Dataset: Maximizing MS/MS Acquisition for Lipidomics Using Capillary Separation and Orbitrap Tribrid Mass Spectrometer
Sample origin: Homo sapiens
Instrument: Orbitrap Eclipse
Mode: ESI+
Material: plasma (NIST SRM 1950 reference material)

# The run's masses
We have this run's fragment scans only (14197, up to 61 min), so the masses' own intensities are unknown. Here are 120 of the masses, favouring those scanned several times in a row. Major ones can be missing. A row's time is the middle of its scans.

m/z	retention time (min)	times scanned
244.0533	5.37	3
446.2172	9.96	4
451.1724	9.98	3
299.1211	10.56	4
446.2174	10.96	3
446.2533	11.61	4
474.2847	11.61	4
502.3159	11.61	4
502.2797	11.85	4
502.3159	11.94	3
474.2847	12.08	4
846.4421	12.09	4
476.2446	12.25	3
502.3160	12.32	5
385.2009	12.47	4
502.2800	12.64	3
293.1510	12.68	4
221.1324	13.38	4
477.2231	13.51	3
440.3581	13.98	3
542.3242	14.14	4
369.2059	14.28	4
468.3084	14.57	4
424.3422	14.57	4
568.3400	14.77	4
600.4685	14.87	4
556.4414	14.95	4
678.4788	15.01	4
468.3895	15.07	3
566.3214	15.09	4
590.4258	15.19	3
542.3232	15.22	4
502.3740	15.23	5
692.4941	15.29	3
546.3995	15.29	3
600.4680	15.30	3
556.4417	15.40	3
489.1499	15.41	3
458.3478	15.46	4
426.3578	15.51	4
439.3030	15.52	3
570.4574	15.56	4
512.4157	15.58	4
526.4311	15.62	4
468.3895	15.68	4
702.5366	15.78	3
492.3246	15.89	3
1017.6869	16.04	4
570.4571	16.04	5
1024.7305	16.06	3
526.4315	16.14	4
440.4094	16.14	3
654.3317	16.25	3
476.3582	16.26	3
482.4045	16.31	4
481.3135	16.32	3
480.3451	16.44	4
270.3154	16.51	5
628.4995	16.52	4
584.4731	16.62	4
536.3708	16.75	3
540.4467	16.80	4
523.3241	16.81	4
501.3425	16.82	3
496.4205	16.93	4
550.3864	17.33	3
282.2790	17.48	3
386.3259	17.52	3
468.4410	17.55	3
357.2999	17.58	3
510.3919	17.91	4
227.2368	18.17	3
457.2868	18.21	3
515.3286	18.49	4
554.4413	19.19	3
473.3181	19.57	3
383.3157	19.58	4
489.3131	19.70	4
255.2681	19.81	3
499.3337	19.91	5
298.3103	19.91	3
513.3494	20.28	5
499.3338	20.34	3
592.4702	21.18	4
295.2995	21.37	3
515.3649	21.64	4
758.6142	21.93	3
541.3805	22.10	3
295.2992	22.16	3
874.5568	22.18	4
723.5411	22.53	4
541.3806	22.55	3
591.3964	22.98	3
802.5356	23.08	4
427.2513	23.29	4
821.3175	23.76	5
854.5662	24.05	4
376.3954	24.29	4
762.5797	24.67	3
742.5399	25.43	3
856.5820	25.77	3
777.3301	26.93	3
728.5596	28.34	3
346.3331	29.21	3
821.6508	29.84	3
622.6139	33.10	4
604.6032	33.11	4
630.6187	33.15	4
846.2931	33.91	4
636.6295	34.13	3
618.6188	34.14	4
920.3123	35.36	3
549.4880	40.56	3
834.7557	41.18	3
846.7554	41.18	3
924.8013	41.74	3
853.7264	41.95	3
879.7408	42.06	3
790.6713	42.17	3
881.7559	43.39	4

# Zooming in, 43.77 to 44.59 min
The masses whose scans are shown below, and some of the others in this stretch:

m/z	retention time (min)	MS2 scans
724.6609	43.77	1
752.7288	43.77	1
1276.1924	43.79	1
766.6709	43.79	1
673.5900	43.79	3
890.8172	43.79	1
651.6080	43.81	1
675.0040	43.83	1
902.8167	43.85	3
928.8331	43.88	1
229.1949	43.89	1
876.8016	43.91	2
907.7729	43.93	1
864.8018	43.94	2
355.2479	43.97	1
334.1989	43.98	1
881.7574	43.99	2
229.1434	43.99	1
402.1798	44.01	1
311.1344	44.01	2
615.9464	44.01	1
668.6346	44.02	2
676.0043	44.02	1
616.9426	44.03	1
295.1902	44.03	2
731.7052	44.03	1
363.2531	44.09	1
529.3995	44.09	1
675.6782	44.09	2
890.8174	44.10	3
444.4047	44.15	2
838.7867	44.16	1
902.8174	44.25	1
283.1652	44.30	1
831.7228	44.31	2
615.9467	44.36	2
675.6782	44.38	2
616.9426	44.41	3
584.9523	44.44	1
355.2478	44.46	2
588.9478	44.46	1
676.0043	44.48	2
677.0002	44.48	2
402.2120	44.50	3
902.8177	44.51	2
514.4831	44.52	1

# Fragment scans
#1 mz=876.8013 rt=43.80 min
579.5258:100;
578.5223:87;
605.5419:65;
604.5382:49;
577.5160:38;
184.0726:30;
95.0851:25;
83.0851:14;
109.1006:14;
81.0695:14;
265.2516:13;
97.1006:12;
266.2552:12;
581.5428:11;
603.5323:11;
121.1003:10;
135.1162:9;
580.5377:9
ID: Level 3: TG 52:2 | C55H102O6 | [M+NH4]+. Only the total of carbons and double bonds is known.
Peak assignments:
603.5323 C39H71O4+
577.5160 C37H69O4+
265.2516 C18H33O+
135.1162 C10H15+
121.1003 C9H13+
109.1006 C8H13+
97.1006 C7H13+
95.0851 C7H11+
83.0851 C6H11+
81.0695 C6H9+

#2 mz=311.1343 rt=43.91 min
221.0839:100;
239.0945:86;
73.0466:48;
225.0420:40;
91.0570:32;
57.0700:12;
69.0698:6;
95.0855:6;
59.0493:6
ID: Likely siloxane background ion.

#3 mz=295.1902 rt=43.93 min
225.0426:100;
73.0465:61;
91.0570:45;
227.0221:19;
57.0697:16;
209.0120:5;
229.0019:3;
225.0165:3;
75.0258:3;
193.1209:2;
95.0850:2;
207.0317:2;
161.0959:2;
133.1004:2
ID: Likely siloxane background ion.

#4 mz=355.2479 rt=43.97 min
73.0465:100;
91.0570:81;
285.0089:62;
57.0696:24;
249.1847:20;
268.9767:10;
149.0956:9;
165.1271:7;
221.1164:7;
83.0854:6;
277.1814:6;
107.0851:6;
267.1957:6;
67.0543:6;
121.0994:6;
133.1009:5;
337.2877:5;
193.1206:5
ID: Likely siloxane background ion.

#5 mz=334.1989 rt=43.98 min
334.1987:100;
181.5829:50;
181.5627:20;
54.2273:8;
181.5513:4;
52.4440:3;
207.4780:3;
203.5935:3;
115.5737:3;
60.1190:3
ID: Ion formula probably C17H29NNaO4+. This ion alone may not settle the call.

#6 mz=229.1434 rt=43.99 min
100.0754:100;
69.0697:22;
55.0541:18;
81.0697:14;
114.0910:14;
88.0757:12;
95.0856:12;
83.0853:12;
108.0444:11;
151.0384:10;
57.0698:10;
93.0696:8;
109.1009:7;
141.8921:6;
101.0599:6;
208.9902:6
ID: Ion formula probably C12H21O4+. This ion alone may not settle the call. Some main peaks are unassigned, so the spectrum may be mixed.

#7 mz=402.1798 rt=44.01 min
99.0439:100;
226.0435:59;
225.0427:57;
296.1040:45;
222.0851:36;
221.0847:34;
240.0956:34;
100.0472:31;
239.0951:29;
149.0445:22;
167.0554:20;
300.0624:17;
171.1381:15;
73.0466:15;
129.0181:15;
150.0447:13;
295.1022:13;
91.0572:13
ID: By mass alone: 171.1381 C10H19O2+, 129.0181 C5H5O4+, 99.0439 C5H7O2+. Formula: undetermined. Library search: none.

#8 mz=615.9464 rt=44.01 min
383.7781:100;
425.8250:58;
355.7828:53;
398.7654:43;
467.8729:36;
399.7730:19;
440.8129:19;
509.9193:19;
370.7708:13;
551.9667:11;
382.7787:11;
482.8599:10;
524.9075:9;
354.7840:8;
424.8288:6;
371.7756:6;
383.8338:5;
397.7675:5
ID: Likely inorganic or metal-containing ion.

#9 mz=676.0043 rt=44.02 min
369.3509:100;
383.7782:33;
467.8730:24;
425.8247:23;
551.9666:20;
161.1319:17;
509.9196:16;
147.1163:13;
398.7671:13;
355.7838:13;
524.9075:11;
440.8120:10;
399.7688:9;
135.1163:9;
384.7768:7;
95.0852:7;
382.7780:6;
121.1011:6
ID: Likely inorganic or metal-containing ion.

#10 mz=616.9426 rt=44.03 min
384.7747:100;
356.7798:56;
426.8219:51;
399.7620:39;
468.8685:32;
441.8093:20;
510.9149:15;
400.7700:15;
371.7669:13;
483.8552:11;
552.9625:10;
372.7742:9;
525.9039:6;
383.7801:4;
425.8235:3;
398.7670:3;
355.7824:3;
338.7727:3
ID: Likely inorganic or metal-containing ion.

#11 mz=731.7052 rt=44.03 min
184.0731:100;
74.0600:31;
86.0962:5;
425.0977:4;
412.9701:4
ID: By mass alone: 86.0962 C5H12N+, 74.0600 C3H8NO+. Formula: undetermined. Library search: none.

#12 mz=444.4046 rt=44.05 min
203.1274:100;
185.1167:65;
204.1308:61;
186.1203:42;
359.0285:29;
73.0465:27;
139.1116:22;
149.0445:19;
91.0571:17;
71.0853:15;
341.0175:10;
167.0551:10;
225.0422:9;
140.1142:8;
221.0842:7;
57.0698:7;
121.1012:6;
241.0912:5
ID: C26H54NO4+; most likely C26H50O4 as [M+NH4]+. No structure assigned. Some main peaks are unassigned, so the spectrum may be mixed.

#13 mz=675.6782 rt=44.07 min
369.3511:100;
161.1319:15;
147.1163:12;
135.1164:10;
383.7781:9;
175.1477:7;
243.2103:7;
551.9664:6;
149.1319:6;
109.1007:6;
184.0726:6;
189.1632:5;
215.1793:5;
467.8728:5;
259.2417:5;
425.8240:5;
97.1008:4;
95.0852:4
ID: By mass alone: 161.1319 C12H17+, 149.1319 C11H17+, 147.1163 C11H15+, 135.1164 C10H15+, 109.1007 C8H13+. Formula candidates: C44H87N2O2+, score 0.15; C49H87+, score 0.13. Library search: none.

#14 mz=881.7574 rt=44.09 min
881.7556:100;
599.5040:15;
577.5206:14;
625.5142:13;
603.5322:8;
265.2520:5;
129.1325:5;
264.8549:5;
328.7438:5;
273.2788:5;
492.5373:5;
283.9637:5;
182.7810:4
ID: This mass peaks at the same time as that of scan 1, and together they fit one molecule, C55H102O6, as [M+NH4]+ there and [M+Na]+ here. So this ion is probably C55H102NaO6+.
Peak assignments:
881.7556 precursor
625.5142 C39H70NaO4+
599.5040 C39H67O4+
273.2788 C17H37O2+
265.2520 C18H33O+

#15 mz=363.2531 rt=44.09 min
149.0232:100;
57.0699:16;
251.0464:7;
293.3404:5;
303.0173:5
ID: C22H35O4+; most likely C22H34O4 as [M+H]+. No structure assigned. Class: Benzene and substituted derivatives.
Peak assignments:
149.0232 C8H5O3+
57.0699 C4H9+

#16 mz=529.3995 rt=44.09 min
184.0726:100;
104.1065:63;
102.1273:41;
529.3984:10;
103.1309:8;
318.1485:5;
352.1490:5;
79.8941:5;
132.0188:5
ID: Formula candidates: C32H53N2O4+, score 0.53. Under C32H53N2O4+: assigned product ions: 104.1065 C5H14NO+, 102.1273 C6H16N+. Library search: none.

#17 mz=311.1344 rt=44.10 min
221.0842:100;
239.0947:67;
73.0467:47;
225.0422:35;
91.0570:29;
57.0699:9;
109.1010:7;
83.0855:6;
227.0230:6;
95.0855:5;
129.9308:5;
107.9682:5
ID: Likely siloxane background ion.

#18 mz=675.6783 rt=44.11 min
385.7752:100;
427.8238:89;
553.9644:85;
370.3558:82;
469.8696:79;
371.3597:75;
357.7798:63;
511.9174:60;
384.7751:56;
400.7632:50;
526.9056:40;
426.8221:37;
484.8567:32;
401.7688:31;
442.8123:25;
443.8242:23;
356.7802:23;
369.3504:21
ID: Likely inorganic or metal-containing ion.

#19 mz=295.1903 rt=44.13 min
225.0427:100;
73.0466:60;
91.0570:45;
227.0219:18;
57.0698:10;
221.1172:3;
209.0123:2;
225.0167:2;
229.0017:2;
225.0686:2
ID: Likely siloxane background ion.

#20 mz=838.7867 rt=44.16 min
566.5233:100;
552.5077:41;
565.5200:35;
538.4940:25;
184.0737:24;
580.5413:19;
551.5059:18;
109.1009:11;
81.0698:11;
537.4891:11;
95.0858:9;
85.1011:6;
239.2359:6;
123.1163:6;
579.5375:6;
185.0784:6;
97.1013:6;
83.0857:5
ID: Ion formula probably C52H104NO6+.
Peak assignments:
239.2359 C16H31O+
123.1163 C9H15+
109.1009 C8H13+
97.1013 C7H13+
95.0858 C7H11+
85.1011 C6H13+
83.0857 C6H11+
81.0698 C6H9+

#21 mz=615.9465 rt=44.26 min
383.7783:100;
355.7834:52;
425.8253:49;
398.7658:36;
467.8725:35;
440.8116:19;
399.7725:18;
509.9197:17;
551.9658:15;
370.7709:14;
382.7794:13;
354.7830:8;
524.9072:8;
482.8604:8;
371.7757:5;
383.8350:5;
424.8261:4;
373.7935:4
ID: Likely inorganic or metal-containing ion.

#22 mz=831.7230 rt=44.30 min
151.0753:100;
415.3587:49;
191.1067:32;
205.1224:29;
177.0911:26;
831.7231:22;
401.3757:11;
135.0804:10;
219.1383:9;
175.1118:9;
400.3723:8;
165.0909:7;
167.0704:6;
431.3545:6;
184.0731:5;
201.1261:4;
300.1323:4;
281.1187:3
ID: By mass alone: 167.0704 C9H11O3+, 165.0909 C10H13O2+, 151.0753 C9H11O2+, 135.0804 C9H11O+. Formula: undetermined. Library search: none.

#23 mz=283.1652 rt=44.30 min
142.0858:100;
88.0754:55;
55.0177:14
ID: Ion formula probably C14H23N2O4+.
Peak assignments:
142.0858 C7H12NO2+
88.0754 C4H10NO+
55.0177 C3H3O+

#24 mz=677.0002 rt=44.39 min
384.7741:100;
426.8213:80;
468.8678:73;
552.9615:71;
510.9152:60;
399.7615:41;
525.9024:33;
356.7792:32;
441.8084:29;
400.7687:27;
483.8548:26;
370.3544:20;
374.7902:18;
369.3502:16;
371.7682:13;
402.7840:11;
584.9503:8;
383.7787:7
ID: Likely inorganic or metal-containing ion.

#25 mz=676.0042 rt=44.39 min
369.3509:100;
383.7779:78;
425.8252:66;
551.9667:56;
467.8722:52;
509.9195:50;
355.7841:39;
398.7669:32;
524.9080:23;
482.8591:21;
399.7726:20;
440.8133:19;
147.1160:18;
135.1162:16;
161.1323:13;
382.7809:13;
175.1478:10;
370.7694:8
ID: Likely inorganic or metal-containing ion.

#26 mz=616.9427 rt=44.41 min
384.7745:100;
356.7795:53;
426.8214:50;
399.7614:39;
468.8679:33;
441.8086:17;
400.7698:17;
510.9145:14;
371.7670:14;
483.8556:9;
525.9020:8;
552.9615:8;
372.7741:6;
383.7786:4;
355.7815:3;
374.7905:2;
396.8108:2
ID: Likely inorganic or metal-containing ion.

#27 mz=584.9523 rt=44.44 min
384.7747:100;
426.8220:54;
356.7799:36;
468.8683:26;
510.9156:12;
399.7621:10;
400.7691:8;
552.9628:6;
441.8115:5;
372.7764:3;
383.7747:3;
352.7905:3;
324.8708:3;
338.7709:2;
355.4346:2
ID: Likely inorganic or metal-containing ion.

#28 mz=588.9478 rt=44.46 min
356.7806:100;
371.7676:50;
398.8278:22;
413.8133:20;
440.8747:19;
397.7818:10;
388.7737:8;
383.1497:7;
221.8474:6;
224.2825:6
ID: Likely inorganic or metal-containing ion.

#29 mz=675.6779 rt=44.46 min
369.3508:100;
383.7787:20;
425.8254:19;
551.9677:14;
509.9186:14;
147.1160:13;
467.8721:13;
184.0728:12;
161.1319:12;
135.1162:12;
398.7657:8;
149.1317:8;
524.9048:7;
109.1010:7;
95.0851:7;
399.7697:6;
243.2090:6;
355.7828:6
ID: By mass alone: 161.1319 C12H17+, 149.1317 C11H17+, 147.1160 C11H15+, 135.1162 C10H15+, 109.1010 C8H13+, 95.0851 C7H11+. Formula candidates: C44H87N2O2+, score 0.21; C49H87+, score 0.12. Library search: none.

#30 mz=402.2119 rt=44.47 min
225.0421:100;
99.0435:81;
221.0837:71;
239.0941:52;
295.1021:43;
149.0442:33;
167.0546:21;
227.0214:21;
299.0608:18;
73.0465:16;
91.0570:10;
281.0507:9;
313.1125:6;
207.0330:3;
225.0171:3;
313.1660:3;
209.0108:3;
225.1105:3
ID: Likely siloxane background ion.

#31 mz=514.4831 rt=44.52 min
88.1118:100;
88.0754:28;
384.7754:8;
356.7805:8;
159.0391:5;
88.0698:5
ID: Ion formula probably C31H64NO4+.

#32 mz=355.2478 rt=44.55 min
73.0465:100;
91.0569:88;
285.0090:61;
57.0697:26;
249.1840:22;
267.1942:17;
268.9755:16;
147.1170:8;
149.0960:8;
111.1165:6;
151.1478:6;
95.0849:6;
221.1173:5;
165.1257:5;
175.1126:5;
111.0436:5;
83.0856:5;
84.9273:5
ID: Likely siloxane background ion.

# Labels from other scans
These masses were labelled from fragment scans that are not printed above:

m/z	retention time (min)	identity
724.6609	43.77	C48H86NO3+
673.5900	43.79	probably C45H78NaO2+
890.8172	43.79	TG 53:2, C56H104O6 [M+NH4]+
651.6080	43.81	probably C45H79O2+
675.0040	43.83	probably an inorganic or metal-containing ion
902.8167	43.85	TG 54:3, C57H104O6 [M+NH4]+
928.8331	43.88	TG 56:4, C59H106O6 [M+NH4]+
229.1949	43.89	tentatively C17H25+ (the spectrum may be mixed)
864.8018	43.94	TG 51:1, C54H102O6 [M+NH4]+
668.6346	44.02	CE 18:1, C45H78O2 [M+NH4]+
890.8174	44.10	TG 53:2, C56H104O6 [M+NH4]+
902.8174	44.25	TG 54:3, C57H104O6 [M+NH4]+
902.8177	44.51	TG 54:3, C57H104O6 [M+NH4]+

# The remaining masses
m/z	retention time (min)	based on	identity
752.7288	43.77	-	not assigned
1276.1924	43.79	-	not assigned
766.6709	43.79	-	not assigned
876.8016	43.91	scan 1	TG 52:2, C55H102O6 [M+NH4]+
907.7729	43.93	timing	probably [M+Na]+ of the molecule that gives 902.8167 (TG 54:3)
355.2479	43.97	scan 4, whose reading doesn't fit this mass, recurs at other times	not assigned (perhaps background, or a peak's tail)
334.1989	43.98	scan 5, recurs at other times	tentatively C17H29NNaO4+ (perhaps background, or a peak's tail)
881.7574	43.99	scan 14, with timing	probably [M+Na]+ of the molecule that gives 876.8016 (TG 52:2)
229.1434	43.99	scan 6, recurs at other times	tentatively C12H21O4+ (the spectrum may be mixed) (perhaps background, or a peak's tail)
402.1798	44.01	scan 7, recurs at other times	not assigned (perhaps background, or a peak's tail)
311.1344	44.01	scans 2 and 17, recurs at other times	probably a siloxane background ion (perhaps background, or a peak's tail)
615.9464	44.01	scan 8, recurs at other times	probably an inorganic or metal-containing ion (perhaps background, or a peak's tail)
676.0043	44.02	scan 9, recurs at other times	probably an inorganic or metal-containing ion (perhaps background, or a peak's tail)
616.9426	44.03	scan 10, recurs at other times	probably an inorganic or metal-containing ion (perhaps background, or a peak's tail)
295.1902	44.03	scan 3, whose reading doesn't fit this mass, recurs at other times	not assigned (perhaps background, or a peak's tail)
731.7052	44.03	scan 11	not assigned
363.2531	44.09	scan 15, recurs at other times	probably C22H34O4 [M+H]+ (perhaps background, or a peak's tail)
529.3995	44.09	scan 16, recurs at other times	not assigned (perhaps background, or a peak's tail)
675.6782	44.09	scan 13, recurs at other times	not assigned (perhaps background, or a peak's tail)
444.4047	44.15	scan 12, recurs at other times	probably C26H50O4 [M+NH4]+ (the spectrum may be mixed) (perhaps background, or a peak's tail)
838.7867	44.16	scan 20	tentatively C52H104NO6+
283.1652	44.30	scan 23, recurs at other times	tentatively C14H23N2O4+ (perhaps background, or a peak's tail)
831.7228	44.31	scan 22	not assigned
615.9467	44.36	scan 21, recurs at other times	probably an inorganic or metal-containing ion (perhaps background, or a peak's tail)
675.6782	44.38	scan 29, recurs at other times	not assigned (perhaps background, or a peak's tail)
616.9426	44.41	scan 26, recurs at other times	probably an inorganic or metal-containing ion (perhaps background, or a peak's tail)
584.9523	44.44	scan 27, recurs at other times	probably an inorganic or metal-containing ion (perhaps background, or a peak's tail)
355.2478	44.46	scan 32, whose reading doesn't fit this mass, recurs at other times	not assigned (perhaps background, or a peak's tail)
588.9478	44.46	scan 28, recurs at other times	probably an inorganic or metal-containing ion (perhaps background, or a peak's tail)
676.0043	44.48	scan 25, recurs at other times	probably an inorganic or metal-containing ion (perhaps background, or a peak's tail)
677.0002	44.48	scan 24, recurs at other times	probably an inorganic or metal-containing ion (perhaps background, or a peak's tail)
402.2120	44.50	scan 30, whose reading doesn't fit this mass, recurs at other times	not assigned (perhaps background, or a peak's tail)
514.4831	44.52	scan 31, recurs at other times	tentatively C31H64NO4+ (perhaps background, or a peak's tail)

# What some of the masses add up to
- At 43.85 min, 2 masses probably come from one molecule, TG 54:3 (C57H104O6): 902.8167 [M+NH4]+ and 907.7729 [M+Na]+.
- At 43.91 min, 2 masses probably come from one molecule, TG 52:2 (C55H102O6): 876.8016 [M+NH4]+ and 881.7574 [M+Na]+.